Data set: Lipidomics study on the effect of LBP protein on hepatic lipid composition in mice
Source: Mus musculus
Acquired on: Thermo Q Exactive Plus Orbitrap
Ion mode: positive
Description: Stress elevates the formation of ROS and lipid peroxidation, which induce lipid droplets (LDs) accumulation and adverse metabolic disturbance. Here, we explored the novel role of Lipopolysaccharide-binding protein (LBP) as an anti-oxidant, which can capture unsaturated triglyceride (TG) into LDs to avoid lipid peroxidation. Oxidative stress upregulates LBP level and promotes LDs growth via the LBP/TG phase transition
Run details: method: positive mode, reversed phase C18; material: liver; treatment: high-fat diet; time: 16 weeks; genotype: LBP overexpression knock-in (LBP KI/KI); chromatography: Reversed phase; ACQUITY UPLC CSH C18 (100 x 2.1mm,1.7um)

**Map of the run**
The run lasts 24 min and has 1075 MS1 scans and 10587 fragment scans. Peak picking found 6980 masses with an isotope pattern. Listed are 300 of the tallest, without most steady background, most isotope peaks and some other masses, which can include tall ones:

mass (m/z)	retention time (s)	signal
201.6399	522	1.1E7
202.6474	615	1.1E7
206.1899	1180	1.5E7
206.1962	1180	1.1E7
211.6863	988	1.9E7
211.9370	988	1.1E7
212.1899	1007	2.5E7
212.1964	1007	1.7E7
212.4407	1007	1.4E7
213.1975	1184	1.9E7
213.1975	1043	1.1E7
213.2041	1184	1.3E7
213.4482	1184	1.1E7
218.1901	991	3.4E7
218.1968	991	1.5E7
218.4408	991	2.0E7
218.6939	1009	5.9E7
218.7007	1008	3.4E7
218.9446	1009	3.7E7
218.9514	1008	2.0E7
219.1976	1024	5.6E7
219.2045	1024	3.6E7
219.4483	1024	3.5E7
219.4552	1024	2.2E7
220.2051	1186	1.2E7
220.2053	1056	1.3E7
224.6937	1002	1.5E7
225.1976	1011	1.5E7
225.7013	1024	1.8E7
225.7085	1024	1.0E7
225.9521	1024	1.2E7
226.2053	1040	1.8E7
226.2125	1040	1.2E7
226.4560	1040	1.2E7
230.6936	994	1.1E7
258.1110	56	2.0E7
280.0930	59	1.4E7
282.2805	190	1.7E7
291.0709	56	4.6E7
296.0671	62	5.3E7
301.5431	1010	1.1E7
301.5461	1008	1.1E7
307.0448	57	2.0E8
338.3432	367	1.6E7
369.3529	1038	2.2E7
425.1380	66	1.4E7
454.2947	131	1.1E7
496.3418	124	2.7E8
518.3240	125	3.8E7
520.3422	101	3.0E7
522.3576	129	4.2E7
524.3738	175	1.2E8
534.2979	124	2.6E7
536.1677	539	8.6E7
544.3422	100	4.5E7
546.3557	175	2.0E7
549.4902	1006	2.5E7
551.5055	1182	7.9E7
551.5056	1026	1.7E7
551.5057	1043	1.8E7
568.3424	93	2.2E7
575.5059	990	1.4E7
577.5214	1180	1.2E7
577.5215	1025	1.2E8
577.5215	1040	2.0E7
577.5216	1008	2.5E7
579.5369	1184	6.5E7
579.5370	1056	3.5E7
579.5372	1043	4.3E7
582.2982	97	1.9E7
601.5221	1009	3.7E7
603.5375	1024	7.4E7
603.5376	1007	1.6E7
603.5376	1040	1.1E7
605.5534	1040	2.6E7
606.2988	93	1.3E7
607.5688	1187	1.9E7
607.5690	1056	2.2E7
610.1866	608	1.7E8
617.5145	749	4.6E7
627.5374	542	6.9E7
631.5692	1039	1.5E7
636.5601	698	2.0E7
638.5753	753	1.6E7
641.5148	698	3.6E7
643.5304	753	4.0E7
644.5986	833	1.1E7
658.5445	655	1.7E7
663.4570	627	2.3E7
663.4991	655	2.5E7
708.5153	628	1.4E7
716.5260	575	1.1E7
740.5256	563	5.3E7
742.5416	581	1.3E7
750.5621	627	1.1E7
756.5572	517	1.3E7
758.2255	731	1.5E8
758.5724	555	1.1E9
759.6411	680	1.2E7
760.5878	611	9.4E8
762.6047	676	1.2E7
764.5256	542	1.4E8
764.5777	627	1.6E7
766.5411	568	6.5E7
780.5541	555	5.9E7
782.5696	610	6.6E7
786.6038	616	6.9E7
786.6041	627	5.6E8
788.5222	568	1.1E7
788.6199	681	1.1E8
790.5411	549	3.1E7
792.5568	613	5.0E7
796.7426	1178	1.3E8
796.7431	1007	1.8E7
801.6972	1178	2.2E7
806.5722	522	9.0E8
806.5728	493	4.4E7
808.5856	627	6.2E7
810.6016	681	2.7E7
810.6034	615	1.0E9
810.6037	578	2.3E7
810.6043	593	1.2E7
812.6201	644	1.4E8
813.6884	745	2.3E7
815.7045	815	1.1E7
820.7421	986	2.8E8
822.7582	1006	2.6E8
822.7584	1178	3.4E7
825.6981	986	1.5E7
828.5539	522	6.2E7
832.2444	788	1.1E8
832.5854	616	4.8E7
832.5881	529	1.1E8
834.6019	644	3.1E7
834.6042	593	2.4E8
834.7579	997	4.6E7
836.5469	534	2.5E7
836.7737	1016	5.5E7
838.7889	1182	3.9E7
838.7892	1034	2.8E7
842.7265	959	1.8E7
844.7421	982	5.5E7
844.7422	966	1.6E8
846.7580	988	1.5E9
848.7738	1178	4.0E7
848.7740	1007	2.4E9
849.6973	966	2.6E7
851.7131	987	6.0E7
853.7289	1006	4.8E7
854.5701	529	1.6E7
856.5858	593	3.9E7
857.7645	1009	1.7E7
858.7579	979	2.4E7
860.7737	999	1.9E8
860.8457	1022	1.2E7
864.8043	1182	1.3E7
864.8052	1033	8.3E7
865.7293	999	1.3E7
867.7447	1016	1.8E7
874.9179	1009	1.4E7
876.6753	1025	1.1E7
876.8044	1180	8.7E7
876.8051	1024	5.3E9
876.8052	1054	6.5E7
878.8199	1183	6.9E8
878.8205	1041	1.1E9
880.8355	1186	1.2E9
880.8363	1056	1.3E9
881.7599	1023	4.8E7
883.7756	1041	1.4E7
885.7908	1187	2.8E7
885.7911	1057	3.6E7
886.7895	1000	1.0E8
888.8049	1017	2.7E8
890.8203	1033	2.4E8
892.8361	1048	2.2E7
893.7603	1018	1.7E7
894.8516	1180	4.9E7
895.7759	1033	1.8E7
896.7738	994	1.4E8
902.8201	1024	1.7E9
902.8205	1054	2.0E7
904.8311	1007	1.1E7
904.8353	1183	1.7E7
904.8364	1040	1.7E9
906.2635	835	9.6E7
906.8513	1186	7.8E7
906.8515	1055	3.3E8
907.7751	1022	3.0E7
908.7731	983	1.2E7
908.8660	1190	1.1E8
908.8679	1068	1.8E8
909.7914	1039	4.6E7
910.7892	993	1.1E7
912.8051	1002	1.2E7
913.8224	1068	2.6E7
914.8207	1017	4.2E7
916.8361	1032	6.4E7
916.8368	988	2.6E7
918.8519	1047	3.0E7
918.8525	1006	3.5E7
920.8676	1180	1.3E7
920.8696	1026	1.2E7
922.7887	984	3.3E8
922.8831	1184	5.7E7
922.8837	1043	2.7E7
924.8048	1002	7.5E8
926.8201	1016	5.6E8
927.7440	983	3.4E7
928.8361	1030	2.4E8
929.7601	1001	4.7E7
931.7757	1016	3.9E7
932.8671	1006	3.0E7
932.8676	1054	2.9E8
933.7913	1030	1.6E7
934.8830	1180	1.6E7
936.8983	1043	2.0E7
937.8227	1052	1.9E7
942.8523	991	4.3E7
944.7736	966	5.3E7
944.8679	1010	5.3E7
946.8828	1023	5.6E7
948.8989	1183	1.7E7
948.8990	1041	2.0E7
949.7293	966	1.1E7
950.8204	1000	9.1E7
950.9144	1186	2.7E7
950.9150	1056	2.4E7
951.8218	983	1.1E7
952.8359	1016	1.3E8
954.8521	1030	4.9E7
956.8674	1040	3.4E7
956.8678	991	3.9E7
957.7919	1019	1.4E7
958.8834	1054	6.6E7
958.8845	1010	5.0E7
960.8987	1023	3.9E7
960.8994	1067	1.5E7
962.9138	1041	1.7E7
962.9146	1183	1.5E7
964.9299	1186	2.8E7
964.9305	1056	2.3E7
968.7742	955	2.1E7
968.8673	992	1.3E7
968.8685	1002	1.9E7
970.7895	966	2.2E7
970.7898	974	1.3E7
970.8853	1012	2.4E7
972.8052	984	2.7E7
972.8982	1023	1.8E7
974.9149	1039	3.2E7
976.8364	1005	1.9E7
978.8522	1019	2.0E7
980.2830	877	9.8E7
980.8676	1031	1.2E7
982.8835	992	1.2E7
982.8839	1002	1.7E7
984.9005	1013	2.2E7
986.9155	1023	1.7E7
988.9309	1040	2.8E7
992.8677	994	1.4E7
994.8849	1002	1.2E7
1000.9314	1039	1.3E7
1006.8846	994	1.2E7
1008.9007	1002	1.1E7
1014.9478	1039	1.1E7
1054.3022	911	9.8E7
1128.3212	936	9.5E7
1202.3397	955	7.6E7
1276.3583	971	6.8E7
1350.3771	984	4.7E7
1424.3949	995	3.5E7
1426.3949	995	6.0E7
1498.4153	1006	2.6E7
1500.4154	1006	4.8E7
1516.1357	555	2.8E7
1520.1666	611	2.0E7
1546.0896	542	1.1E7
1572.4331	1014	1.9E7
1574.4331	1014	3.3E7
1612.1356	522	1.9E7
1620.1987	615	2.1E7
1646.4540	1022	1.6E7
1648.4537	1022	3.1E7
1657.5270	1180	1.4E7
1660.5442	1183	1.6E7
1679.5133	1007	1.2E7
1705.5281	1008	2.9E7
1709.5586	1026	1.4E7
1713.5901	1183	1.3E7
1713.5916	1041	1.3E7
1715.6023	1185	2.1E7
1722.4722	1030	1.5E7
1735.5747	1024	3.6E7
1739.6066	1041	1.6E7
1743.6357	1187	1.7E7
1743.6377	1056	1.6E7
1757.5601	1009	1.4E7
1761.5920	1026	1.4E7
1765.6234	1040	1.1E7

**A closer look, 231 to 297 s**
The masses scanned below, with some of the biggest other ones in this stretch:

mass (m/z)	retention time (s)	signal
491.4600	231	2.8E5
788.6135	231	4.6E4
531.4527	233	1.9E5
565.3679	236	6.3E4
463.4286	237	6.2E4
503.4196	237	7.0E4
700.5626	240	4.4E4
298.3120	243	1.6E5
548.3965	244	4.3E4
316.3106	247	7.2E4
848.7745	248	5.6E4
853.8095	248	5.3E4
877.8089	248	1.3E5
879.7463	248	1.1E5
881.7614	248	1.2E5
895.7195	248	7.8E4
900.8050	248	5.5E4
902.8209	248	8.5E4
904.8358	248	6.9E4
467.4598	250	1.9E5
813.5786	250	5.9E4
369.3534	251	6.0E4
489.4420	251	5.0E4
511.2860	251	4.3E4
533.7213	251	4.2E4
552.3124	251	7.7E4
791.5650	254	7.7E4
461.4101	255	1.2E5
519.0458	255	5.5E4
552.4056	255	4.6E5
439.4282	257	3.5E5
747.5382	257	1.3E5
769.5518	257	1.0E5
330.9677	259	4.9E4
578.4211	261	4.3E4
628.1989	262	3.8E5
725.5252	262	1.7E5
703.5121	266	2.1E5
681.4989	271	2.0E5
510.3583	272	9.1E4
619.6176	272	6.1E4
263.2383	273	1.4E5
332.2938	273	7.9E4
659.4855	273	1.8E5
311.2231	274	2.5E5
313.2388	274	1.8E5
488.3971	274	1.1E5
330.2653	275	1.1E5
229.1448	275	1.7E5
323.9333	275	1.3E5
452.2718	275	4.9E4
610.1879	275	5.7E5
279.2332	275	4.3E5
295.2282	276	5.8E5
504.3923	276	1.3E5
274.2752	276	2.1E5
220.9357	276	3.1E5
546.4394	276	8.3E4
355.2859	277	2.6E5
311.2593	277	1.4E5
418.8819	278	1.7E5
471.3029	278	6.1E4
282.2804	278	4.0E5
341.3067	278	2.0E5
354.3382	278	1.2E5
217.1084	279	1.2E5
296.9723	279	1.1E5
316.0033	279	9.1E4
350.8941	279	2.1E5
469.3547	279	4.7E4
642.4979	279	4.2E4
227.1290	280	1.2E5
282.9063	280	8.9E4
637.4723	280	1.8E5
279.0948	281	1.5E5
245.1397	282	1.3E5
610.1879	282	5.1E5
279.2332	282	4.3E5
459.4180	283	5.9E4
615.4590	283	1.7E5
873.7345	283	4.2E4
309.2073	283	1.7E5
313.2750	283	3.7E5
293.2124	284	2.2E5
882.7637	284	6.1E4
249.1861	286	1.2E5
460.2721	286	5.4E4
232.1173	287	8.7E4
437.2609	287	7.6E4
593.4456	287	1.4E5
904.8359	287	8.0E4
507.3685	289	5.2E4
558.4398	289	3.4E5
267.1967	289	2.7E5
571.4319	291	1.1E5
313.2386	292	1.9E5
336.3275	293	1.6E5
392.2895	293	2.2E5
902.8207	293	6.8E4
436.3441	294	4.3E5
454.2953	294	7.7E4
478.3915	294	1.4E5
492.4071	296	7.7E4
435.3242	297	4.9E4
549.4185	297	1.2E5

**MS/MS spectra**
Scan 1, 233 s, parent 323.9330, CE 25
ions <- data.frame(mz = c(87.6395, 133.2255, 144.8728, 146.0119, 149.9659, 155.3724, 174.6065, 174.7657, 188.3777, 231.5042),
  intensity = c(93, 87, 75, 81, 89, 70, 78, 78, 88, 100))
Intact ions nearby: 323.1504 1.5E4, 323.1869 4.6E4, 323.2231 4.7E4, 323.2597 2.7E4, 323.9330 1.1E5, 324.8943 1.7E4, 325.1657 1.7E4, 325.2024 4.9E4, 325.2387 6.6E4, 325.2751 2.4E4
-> Reads as inorganic or metal-containing ion. This scan alone may not settle the call. Estimated probability 0.78.

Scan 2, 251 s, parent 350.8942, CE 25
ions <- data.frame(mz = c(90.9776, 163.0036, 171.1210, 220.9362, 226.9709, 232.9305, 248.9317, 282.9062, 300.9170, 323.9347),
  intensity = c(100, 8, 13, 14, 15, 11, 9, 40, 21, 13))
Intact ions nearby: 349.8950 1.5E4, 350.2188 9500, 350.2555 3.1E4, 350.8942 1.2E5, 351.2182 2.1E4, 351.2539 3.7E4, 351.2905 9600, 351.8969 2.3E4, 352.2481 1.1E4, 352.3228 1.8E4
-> Reads as inorganic or metal-containing ion. Estimated probability 0.80.

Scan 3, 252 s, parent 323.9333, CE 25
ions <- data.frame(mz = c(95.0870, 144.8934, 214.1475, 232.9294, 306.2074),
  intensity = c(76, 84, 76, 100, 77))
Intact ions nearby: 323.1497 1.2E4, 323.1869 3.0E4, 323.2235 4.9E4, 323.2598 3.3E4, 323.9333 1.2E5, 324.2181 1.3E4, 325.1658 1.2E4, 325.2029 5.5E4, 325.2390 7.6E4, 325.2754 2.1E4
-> Reads as inorganic or metal-containing ion. This scan alone may not settle the call. Estimated probability 0.78.

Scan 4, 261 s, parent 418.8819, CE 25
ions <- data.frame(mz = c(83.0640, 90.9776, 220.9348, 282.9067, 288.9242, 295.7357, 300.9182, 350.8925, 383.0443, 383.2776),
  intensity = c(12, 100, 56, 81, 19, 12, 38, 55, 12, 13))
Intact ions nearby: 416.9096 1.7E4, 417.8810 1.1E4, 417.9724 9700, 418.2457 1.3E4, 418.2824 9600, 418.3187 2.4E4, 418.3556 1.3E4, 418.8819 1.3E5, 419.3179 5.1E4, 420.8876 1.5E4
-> Reads as inorganic or metal-containing ion. Estimated probability 0.80.

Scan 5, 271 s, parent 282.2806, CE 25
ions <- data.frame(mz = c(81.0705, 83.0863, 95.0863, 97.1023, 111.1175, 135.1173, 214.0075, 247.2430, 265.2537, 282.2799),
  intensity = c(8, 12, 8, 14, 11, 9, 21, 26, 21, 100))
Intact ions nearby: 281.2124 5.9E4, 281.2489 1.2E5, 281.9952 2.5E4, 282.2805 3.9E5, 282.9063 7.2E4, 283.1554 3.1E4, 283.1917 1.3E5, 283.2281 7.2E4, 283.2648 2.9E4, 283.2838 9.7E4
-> Composition C18H36NO+; not identified further. Estimated probability 1.00. Likely class: Fatty Acyls.
Assigned peaks:
- 81.0705 C6H9+
- 83.0863 C6H11+
- 95.0863 C7H11+
- 97.1023 C7H13+
- 111.1175 C8H15+
- 135.1173 C10H15+
- 247.2430 C18H31+ loss of H2O + NH3
- 265.2537 C18H33O+ loss of NH3
- 282.2799 precursor

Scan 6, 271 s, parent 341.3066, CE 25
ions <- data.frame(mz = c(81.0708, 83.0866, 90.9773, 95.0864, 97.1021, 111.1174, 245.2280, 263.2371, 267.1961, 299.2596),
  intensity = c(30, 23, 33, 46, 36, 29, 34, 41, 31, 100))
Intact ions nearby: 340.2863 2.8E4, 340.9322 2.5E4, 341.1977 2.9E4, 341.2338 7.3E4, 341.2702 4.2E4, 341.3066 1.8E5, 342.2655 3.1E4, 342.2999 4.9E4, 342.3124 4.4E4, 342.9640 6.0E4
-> Losses from the precursor: C3H6 to 299.2596. By mass alone: 111.1174 C8H15+, 97.1021 C7H13+, 95.0864 C7H11+, 83.0866 C6H11+, 81.0708 C6H9+. No confident formula. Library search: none. The spectrum may be mixed.

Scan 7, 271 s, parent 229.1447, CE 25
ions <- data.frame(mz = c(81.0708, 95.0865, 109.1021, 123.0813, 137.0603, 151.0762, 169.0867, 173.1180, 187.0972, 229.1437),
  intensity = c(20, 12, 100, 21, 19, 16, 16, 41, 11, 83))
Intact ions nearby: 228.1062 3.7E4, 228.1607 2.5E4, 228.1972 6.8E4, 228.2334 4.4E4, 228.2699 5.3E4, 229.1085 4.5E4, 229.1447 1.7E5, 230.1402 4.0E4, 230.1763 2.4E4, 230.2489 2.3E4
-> Losses from the precursor: C3H6 to 187.0972. Ranked ion formulas (unconfirmed): C12H21O4+, score 0.83. If right, neutral C12H20O4, [M+H]+. Assuming C12H21O4+: assigned ions: 187.0972 C9H15O4+, 173.1180 C9H17O3+, 169.0867 C9H13O3+, 151.0762 C9H11O2+, 123.0813 C8H11O+, 109.1021 C8H13+, 95.0865 C7H11+, 81.0708 C6H9+. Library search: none.

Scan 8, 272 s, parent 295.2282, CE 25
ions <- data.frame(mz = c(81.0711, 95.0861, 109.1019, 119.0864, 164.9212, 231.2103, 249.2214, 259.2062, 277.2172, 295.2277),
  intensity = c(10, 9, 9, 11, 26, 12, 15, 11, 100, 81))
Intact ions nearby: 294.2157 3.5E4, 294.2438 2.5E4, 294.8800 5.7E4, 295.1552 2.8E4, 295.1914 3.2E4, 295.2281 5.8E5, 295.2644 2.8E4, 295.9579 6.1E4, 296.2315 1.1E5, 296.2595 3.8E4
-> Composition C18H31O3+; not identified further.

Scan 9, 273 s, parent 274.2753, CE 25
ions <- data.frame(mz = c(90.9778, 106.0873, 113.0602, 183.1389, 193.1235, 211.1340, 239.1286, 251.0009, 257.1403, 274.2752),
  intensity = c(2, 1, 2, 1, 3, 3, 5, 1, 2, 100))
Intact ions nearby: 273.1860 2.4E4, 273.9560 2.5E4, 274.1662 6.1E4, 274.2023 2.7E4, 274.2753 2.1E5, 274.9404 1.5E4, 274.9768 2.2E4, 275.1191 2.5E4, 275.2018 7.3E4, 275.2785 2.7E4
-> Tentative composition C16H36NO2+.

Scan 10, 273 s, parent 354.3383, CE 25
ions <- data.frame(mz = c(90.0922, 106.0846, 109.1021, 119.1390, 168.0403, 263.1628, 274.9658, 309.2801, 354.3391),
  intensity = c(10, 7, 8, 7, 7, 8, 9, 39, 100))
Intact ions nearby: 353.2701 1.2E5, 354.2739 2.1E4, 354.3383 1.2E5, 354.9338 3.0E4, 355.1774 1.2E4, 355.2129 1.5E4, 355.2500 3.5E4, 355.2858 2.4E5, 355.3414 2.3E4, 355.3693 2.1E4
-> Tentative composition C22H44NO2+. Estimated probability 0.83.
Structure candidates for C22H43NO2 [M+H]+, most likely first:
- 2-(dimethylamino)ethyl (Z)-octadec-9-enoate, CCCCCCCCC=CCCCCCCCC(=O)OCCN(C)C 0.22
- N-(2-ethoxyethyl)octadec-9-enamide, CCCCCCCCC=CCCCCCCCC(=O)NCCOCC 0.07
- 2-(ethylamino)ethyl (Z)-octadec-9-enoate, CCCCCCCCC=CCCCCCCCC(=O)OCCNCC 0.05
- not listed 0.66
Assigned peaks:
- 90.0922 C4H12NO+
- 109.1021 C8H13+
- 309.2801 C20H37O2+ loss of C2H7N
- 354.3391 precursor

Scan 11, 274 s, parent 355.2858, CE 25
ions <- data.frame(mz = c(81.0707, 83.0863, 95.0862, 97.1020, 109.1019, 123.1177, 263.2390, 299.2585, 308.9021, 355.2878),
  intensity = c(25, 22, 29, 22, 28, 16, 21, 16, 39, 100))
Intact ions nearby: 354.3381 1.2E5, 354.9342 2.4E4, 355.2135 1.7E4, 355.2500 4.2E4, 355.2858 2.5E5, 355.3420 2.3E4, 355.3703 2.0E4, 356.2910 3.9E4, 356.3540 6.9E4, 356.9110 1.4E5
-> Composition C21H39O4+; not identified further. Estimated probability 0.99.
Assigned peaks:
- 81.0707 C6H9+
- 83.0863 C6H11+
- 95.0862 C7H11+
- 97.1020 C7H13+
- 109.1019 C8H13+
- 123.1177 C9H15+
- 263.2390 C18H31O+ loss of C3H8O3
- 355.2878 precursor

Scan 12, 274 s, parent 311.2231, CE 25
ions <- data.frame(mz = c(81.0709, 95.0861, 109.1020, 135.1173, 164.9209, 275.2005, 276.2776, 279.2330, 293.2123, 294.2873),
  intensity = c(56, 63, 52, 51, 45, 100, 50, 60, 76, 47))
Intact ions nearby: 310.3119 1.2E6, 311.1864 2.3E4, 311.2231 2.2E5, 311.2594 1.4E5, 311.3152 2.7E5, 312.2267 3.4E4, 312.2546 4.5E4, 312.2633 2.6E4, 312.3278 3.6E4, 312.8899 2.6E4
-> Composition C18H31O4+; not identified further. Estimated probability 1.00. The spectrum may be mixed.
Assigned peaks:
- 81.0709 C6H9+
- 95.0861 C7H11+
- 109.1020 C8H13+
- 135.1173 C10H15+
- 293.2123 C18H29O3+ loss of H2O

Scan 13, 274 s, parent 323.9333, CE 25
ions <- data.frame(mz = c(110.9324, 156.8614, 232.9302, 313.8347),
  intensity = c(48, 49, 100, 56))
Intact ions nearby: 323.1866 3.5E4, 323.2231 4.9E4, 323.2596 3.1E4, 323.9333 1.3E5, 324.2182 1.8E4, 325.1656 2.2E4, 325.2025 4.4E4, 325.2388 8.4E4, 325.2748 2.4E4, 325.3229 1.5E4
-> Reads as inorganic or metal-containing ion. Estimated probability 0.65.

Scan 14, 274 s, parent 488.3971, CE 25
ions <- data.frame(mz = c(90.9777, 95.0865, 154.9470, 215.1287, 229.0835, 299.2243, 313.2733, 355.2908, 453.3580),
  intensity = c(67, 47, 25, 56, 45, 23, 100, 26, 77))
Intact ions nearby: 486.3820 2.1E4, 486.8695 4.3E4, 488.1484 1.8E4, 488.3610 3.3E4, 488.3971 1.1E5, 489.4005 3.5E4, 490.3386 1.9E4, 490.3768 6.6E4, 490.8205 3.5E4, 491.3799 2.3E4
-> Composition C27H54NO6+; not identified further. This scan alone may not settle the call.

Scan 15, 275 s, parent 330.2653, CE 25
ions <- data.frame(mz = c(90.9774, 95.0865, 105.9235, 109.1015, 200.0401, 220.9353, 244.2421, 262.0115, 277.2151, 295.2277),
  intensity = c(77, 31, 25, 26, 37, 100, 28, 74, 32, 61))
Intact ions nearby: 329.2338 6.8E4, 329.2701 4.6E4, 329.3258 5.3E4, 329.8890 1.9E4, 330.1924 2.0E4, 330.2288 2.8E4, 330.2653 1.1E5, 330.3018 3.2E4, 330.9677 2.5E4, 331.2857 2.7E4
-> Composition C18H36NO4+; not identified further. This scan alone may not settle the call. The spectrum may be mixed.

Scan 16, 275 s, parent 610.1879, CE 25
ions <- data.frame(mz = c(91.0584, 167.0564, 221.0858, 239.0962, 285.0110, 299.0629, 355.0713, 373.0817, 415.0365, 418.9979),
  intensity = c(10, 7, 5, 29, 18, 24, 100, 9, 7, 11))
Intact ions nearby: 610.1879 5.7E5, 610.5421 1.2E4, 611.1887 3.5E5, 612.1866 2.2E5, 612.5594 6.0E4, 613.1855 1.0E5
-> Reads as siloxane background ion. Estimated probability 0.95.

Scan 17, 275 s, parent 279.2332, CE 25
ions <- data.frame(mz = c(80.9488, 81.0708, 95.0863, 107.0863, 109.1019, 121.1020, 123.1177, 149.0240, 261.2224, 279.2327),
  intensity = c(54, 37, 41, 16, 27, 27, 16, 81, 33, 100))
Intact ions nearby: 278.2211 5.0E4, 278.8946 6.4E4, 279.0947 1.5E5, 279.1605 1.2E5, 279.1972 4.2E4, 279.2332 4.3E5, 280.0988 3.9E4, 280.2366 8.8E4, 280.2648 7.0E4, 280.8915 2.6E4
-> Composition C18H31O2+; not identified further. Estimated probability 1.00. The spectrum may be mixed.
Assigned peaks:
- 81.0708 C6H9+
- 95.0863 C7H11+
- 107.0863 C8H11+
- 109.1019 C8H13+
- 121.1020 C9H13+
- 123.1177 C9H15+
- 261.2224 C18H29O+ loss of H2O
- 279.2327 precursor

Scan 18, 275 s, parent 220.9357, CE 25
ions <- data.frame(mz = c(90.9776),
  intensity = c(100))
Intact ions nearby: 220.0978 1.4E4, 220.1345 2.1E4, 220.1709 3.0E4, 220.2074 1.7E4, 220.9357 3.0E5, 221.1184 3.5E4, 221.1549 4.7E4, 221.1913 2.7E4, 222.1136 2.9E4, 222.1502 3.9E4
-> Reads as inorganic or metal-containing ion. Estimated probability 0.65.

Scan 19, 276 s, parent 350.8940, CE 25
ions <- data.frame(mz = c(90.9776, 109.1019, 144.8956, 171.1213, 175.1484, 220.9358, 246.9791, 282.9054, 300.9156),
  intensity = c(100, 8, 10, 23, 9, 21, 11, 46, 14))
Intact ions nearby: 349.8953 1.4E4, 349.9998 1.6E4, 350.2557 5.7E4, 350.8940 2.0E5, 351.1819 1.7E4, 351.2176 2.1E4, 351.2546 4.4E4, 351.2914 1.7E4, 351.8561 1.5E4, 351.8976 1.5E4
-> Reads as inorganic or metal-containing ion. Estimated probability 0.80.

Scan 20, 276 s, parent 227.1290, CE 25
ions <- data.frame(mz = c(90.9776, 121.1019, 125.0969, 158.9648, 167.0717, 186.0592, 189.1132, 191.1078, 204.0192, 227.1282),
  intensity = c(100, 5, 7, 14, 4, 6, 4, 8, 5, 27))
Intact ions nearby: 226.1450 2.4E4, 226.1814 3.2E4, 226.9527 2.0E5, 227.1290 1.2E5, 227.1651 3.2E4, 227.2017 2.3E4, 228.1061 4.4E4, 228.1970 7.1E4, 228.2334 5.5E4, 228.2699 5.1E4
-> Tentative composition C12H19O4+. Possibly formed in the source. Much of the strong signal is not assigned to this ion. The spectrum may be mixed.

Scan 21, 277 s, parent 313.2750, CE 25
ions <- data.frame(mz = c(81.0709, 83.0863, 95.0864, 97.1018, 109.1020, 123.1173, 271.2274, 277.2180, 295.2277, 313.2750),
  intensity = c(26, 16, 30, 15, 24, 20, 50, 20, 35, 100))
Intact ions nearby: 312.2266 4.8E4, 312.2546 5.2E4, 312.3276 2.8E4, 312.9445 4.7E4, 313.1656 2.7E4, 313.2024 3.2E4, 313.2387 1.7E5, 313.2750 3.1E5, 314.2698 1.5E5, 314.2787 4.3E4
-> Composition C19H37O3+; not identified further. Possibly formed in the source. Estimated probability 0.99. The spectrum may be mixed.
Assigned peaks:
- 81.0709 C6H9+
- 83.0863 C6H11+
- 95.0864 C7H11+
- 97.1018 C7H13+
- 109.1020 C8H13+
- 123.1173 C9H15+
- 313.2750 precursor

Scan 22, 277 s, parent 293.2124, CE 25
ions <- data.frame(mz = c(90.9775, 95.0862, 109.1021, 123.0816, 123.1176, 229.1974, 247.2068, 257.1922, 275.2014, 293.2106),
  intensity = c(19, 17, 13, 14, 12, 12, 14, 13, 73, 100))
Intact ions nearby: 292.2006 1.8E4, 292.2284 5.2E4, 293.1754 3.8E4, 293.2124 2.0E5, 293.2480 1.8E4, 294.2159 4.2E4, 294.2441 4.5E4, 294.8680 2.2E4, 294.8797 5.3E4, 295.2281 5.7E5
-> Losses from the precursor: 2 H2O to 257.1922, CH2O2 to 247.2068, CH2O2 + H2O to 229.1974. By mass alone: 123.1176 C9H15+, 123.0816 C8H11O+, 109.1021 C8H13+, 95.0862 C7H11+. No confident formula. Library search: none.

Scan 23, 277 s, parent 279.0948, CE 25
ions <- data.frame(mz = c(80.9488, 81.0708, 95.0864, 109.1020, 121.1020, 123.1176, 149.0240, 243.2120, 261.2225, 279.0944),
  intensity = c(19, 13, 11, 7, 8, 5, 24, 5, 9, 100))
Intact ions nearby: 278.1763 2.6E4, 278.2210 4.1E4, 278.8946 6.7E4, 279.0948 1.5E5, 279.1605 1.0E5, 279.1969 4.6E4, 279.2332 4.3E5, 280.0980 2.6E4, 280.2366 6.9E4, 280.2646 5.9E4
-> Tentative composition C18H16OP+. This spectrum alone may not be enough to confirm it. The spectrum may be mixed.

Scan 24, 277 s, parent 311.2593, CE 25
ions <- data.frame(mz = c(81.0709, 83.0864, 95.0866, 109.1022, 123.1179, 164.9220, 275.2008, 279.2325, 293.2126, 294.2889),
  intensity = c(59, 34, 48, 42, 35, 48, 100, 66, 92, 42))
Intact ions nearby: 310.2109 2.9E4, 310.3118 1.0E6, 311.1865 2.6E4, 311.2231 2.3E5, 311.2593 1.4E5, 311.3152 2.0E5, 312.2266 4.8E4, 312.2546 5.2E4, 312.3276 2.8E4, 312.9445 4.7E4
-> Composition C19H35O3+; not identified further. This scan alone may not settle the call. Estimated probability 0.92. The spectrum may be mixed.
Assigned peaks:
- 81.0709 C6H9+
- 83.0864 C6H11+
- 95.0866 C7H11+
- 109.1022 C8H13+
- 123.1179 C9H15+

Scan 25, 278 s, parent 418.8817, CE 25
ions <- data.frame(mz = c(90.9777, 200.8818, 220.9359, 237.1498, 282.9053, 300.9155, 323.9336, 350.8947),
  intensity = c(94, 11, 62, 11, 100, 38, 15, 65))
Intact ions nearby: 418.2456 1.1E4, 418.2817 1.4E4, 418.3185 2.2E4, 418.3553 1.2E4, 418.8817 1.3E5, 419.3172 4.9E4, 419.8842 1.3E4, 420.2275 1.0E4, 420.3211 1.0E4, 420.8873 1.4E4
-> Reads as inorganic or metal-containing ion. Estimated probability 0.80.

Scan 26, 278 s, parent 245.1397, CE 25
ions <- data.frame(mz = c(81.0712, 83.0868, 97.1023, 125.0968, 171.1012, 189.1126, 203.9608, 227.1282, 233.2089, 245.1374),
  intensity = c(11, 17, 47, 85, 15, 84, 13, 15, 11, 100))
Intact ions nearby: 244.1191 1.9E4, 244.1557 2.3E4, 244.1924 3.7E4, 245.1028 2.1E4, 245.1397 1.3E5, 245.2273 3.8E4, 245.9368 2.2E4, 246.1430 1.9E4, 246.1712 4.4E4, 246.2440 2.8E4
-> Losses from the precursor: C6H10O5 to 83.0868. By mass alone: 97.1023 C7H13+, 83.0868 C6H11+, 81.0712 C6H9+. No confident formula. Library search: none.

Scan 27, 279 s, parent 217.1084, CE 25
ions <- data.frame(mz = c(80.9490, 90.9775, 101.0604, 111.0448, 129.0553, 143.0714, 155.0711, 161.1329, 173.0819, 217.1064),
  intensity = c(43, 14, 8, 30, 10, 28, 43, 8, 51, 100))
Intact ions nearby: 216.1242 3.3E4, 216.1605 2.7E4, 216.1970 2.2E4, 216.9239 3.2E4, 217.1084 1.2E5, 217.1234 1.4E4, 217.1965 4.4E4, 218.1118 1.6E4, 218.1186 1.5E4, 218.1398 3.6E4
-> By mass alone: 143.0714 C7H11O3+, 111.0448 C6H7O2+, 101.0604 C5H9O2+. No confident formula. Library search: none.

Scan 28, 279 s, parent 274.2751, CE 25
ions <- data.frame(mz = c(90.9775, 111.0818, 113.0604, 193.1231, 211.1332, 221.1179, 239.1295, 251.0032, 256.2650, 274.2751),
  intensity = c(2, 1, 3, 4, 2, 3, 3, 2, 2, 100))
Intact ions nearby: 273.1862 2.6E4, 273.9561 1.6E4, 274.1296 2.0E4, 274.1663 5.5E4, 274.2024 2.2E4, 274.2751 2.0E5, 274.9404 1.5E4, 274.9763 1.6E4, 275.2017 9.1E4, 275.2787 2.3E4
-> Tentative composition C16H36NO2+.

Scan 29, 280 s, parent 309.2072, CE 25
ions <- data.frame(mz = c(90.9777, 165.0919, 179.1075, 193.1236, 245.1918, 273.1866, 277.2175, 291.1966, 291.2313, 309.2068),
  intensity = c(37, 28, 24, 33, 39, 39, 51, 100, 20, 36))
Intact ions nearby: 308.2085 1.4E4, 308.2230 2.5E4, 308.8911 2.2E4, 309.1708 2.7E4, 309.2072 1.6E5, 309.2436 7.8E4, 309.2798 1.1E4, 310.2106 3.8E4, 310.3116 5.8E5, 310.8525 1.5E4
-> Composition C18H29O4+; not identified further. Estimated probability 0.98.
Assigned peaks:
- 165.0919 C10H13O2+
- 179.1075 C11H15O2+
- 193.1236 C12H17O2+
- 245.1918 C17H25O+ loss of CH2O2 + H2O
- 273.1866 C18H25O2+ loss of 2 H2O
- 309.2068 precursor

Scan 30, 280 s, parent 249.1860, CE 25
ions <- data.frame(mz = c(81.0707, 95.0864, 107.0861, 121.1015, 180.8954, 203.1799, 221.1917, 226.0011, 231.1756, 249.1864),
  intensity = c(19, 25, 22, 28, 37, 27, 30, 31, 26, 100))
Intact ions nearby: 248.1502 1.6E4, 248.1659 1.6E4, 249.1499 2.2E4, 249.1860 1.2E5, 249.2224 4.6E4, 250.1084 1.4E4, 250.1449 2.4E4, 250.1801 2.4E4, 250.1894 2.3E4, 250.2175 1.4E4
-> Composition C16H25O2+; not identified further. Estimated probability 0.98.
Assigned peaks:
- 81.0707 C6H9+
- 95.0864 C7H11+
- 107.0861 C8H11+
- 121.1015 C9H13+
- 221.1917 C15H25O+ loss of CO
- 231.1756 C16H23O+ loss of H2O
- 249.1864 precursor

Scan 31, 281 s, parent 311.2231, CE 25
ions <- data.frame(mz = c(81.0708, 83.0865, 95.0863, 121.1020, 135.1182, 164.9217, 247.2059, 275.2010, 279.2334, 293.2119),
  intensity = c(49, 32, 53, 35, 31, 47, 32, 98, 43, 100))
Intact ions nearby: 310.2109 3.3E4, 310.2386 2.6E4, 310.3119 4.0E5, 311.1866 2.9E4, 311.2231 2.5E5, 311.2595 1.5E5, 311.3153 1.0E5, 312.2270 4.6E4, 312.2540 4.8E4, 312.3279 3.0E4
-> Composition C18H31O4+; not identified further. Estimated probability 1.00. The spectrum may be mixed.
Assigned peaks:
- 81.0708 C6H9+
- 83.0865 C6H11+
- 95.0863 C7H11+
- 121.1020 C9H13+
- 135.1182 C10H15+

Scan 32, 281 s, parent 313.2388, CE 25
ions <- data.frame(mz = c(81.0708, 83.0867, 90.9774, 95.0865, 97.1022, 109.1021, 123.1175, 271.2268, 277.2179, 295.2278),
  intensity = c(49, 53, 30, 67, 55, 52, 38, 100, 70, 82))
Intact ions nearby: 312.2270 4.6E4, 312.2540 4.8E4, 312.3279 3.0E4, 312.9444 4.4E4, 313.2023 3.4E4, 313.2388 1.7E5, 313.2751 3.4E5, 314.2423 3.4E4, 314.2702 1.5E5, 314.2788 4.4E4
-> Composition C18H33O4+; not identified further. Estimated probability 0.99. The spectrum may be mixed.
Assigned peaks:
- 81.0708 C6H9+
- 83.0867 C6H11+
- 95.0865 C7H11+
- 97.1022 C7H13+
- 109.1021 C8H13+
- 123.1175 C9H15+
- 277.2179 C18H29O2+ loss of 2 H2O

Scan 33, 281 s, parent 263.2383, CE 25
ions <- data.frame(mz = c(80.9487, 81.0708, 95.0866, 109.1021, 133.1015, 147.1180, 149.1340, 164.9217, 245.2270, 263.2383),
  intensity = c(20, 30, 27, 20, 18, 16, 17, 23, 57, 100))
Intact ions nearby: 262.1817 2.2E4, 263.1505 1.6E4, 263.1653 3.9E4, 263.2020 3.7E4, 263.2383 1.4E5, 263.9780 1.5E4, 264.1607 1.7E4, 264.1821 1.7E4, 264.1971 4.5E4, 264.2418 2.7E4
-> Composition C18H31O+; not identified further. Estimated probability 0.99.
Assigned peaks:
- 81.0708 C6H9+
- 95.0866 C7H11+
- 109.1021 C8H13+
- 133.1015 C10H13+
- 147.1180 C11H15+
- 149.1340 C11H17+
- 263.2383 precursor

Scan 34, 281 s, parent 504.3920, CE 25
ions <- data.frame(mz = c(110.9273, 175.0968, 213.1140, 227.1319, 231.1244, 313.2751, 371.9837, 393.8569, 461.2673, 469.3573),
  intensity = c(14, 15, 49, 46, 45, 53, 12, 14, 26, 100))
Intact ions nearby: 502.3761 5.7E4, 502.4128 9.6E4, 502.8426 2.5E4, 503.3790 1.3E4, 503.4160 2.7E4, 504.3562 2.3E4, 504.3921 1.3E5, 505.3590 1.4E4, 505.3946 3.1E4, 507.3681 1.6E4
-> Composition C27H54NO7+; not identified further. Estimated probability 0.98. Likely class: Glycerolipids.
Assigned peaks:
- 213.1140 C11H17O4+
- 227.1319 C15H17NO+•
- 231.1244 C11H19O5+
- 313.2751 C19H37O3+
- 469.3573 C27H49O6+ loss of H2O + NH3

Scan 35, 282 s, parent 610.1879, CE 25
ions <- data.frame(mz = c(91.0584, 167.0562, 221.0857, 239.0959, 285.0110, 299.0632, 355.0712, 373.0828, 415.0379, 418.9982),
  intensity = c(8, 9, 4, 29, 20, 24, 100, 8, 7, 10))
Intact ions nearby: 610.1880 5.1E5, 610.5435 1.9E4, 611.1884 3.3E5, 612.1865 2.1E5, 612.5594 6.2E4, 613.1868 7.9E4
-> Reads as siloxane background ion. Estimated probability 0.95.

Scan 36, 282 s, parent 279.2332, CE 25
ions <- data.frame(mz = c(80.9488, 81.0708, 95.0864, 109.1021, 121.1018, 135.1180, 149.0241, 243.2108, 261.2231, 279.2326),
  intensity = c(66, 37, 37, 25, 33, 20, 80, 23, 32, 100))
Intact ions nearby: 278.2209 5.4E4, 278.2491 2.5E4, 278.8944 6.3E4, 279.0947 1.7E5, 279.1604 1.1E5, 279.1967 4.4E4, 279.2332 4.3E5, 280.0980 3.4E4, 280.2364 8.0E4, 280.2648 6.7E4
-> Composition C18H31O2+; not identified further. Estimated probability 1.00. Likely class: Fatty Acyls. The spectrum may be mixed.
Assigned peaks:
- 81.0708 C6H9+
- 95.0864 C7H11+
- 109.1021 C8H13+
- 121.1018 C9H13+
- 135.1180 C10H15+
- 261.2231 C18H29O+ loss of H2O
- 279.2326 precursor

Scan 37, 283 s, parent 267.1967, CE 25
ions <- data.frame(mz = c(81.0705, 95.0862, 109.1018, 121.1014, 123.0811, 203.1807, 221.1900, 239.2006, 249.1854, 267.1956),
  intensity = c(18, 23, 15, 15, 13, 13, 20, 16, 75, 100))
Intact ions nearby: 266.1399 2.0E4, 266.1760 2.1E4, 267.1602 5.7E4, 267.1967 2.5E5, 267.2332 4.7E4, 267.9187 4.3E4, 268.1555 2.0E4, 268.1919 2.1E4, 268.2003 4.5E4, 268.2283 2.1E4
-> Losses from the precursor: CH2O2 + H2O to 203.1807. By mass alone: 109.1018 C8H13+, 95.0862 C7H11+, 81.0705 C6H9+. No confident formula. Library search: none.

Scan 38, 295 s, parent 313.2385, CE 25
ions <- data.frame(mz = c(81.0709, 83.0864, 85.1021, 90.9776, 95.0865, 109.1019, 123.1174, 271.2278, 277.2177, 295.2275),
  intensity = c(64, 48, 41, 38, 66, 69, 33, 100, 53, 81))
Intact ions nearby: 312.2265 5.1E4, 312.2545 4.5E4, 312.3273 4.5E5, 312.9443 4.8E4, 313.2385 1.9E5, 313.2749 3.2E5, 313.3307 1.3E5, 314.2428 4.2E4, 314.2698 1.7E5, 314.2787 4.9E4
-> Composition C18H33O4+; not identified further. Estimated probability 0.98.
Assigned peaks:
- 81.0709 C6H9+
- 83.0864 C6H11+
- 85.1021 C6H13+
- 95.0865 C7H11+
- 109.1019 C8H13+
- 123.1174 C9H15+
- 271.2278 C16H31O3+ loss of C2H2O
- 277.2177 C18H29O2+ loss of 2 H2O

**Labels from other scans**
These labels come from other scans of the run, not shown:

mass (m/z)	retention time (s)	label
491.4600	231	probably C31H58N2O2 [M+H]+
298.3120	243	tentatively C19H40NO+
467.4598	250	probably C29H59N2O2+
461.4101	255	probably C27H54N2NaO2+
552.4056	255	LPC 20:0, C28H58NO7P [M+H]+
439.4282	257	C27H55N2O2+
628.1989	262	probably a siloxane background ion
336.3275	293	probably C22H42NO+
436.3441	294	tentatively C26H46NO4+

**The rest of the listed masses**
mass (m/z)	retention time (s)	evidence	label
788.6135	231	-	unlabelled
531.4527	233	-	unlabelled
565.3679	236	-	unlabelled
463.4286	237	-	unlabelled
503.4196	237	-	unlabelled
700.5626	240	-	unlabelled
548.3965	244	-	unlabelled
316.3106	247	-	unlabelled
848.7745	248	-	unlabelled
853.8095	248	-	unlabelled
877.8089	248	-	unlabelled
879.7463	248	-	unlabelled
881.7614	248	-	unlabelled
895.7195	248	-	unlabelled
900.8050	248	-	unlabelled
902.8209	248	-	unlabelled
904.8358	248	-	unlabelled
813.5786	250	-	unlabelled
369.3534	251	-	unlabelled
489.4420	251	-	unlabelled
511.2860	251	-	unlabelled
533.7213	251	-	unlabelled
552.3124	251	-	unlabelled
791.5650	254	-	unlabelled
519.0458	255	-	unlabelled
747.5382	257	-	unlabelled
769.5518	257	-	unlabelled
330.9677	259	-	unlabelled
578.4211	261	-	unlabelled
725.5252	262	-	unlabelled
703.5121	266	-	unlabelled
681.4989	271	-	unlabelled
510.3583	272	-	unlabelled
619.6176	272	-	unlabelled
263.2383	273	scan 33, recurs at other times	C18H31O+ (perhaps background, or a peak's tail)
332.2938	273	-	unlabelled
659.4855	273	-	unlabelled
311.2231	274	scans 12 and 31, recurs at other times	C18H31O4+ (the spectrum may be mixed) (perhaps background, or a peak's tail)
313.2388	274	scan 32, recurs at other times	C18H33O4+ (the spectrum may be mixed) (perhaps background, or a peak's tail)
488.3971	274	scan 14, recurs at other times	probably C27H54NO6+ (perhaps background, or a peak's tail)
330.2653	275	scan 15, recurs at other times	probably C18H36NO4+ (the spectrum may be mixed) (perhaps background, or a peak's tail)
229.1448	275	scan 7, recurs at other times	unlabelled (perhaps background, or a peak's tail)
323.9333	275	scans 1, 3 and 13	probably an inorganic or metal-containing ion
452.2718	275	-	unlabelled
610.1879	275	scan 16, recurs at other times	probably a siloxane background ion (perhaps background, or a peak's tail)
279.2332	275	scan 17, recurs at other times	C18H31O2+ (the spectrum may be mixed) (perhaps background, or a peak's tail)
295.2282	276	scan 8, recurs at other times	probably C18H31O3+ (perhaps background, or a peak's tail)
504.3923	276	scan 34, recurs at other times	C27H54NO7+ (perhaps background, or a peak's tail)
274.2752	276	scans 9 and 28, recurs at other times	tentatively C16H36NO2+ (perhaps background, or a peak's tail)
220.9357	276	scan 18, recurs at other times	probably an inorganic or metal-containing ion (perhaps background, or a peak's tail)
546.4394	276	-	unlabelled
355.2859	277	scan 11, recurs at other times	C21H39O4+ (perhaps background, or a peak's tail)
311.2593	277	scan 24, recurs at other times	probably C19H35O3+ (the spectrum may be mixed) (perhaps background, or a peak's tail)
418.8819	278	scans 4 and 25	probably an inorganic or metal-containing ion
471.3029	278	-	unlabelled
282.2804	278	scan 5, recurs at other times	C18H36NO+ (perhaps background, or a peak's tail)
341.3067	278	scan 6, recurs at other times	unlabelled (perhaps background, or a peak's tail)
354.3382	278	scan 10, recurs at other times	tentatively C22H44NO2+ (perhaps background, or a peak's tail)
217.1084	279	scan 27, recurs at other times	unlabelled (perhaps background, or a peak's tail)
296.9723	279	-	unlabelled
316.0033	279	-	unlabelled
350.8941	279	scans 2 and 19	probably an inorganic or metal-containing ion
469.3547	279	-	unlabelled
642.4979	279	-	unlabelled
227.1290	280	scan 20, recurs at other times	tentatively C12H19O4+ (the spectrum may be mixed) (perhaps background, or a peak's tail)
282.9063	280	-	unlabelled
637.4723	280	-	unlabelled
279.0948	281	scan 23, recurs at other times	tentatively C18H16OP+ (the spectrum may be mixed) (perhaps background, or a peak's tail)
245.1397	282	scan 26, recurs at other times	unlabelled (perhaps background, or a peak's tail)
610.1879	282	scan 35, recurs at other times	probably a siloxane background ion (perhaps background, or a peak's tail)
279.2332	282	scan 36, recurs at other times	C18H31O2+ (the spectrum may be mixed) (perhaps background, or a peak's tail)
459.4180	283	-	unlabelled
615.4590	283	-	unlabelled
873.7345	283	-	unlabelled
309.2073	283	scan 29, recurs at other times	C18H29O4+ (perhaps background, or a peak's tail)
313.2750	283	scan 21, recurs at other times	C19H37O3+ (the spectrum may be mixed) (perhaps background, or a peak's tail)
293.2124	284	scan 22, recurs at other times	unlabelled (perhaps background, or a peak's tail)
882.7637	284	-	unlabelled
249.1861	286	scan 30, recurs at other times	C16H25O2+ (perhaps background, or a peak's tail)
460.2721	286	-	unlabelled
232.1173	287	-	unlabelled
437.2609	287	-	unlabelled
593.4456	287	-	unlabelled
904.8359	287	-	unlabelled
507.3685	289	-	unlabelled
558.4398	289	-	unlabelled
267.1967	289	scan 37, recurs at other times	unlabelled (perhaps background, or a peak's tail)
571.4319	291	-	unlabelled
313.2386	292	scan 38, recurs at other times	C18H33O4+ (perhaps background, or a peak's tail)
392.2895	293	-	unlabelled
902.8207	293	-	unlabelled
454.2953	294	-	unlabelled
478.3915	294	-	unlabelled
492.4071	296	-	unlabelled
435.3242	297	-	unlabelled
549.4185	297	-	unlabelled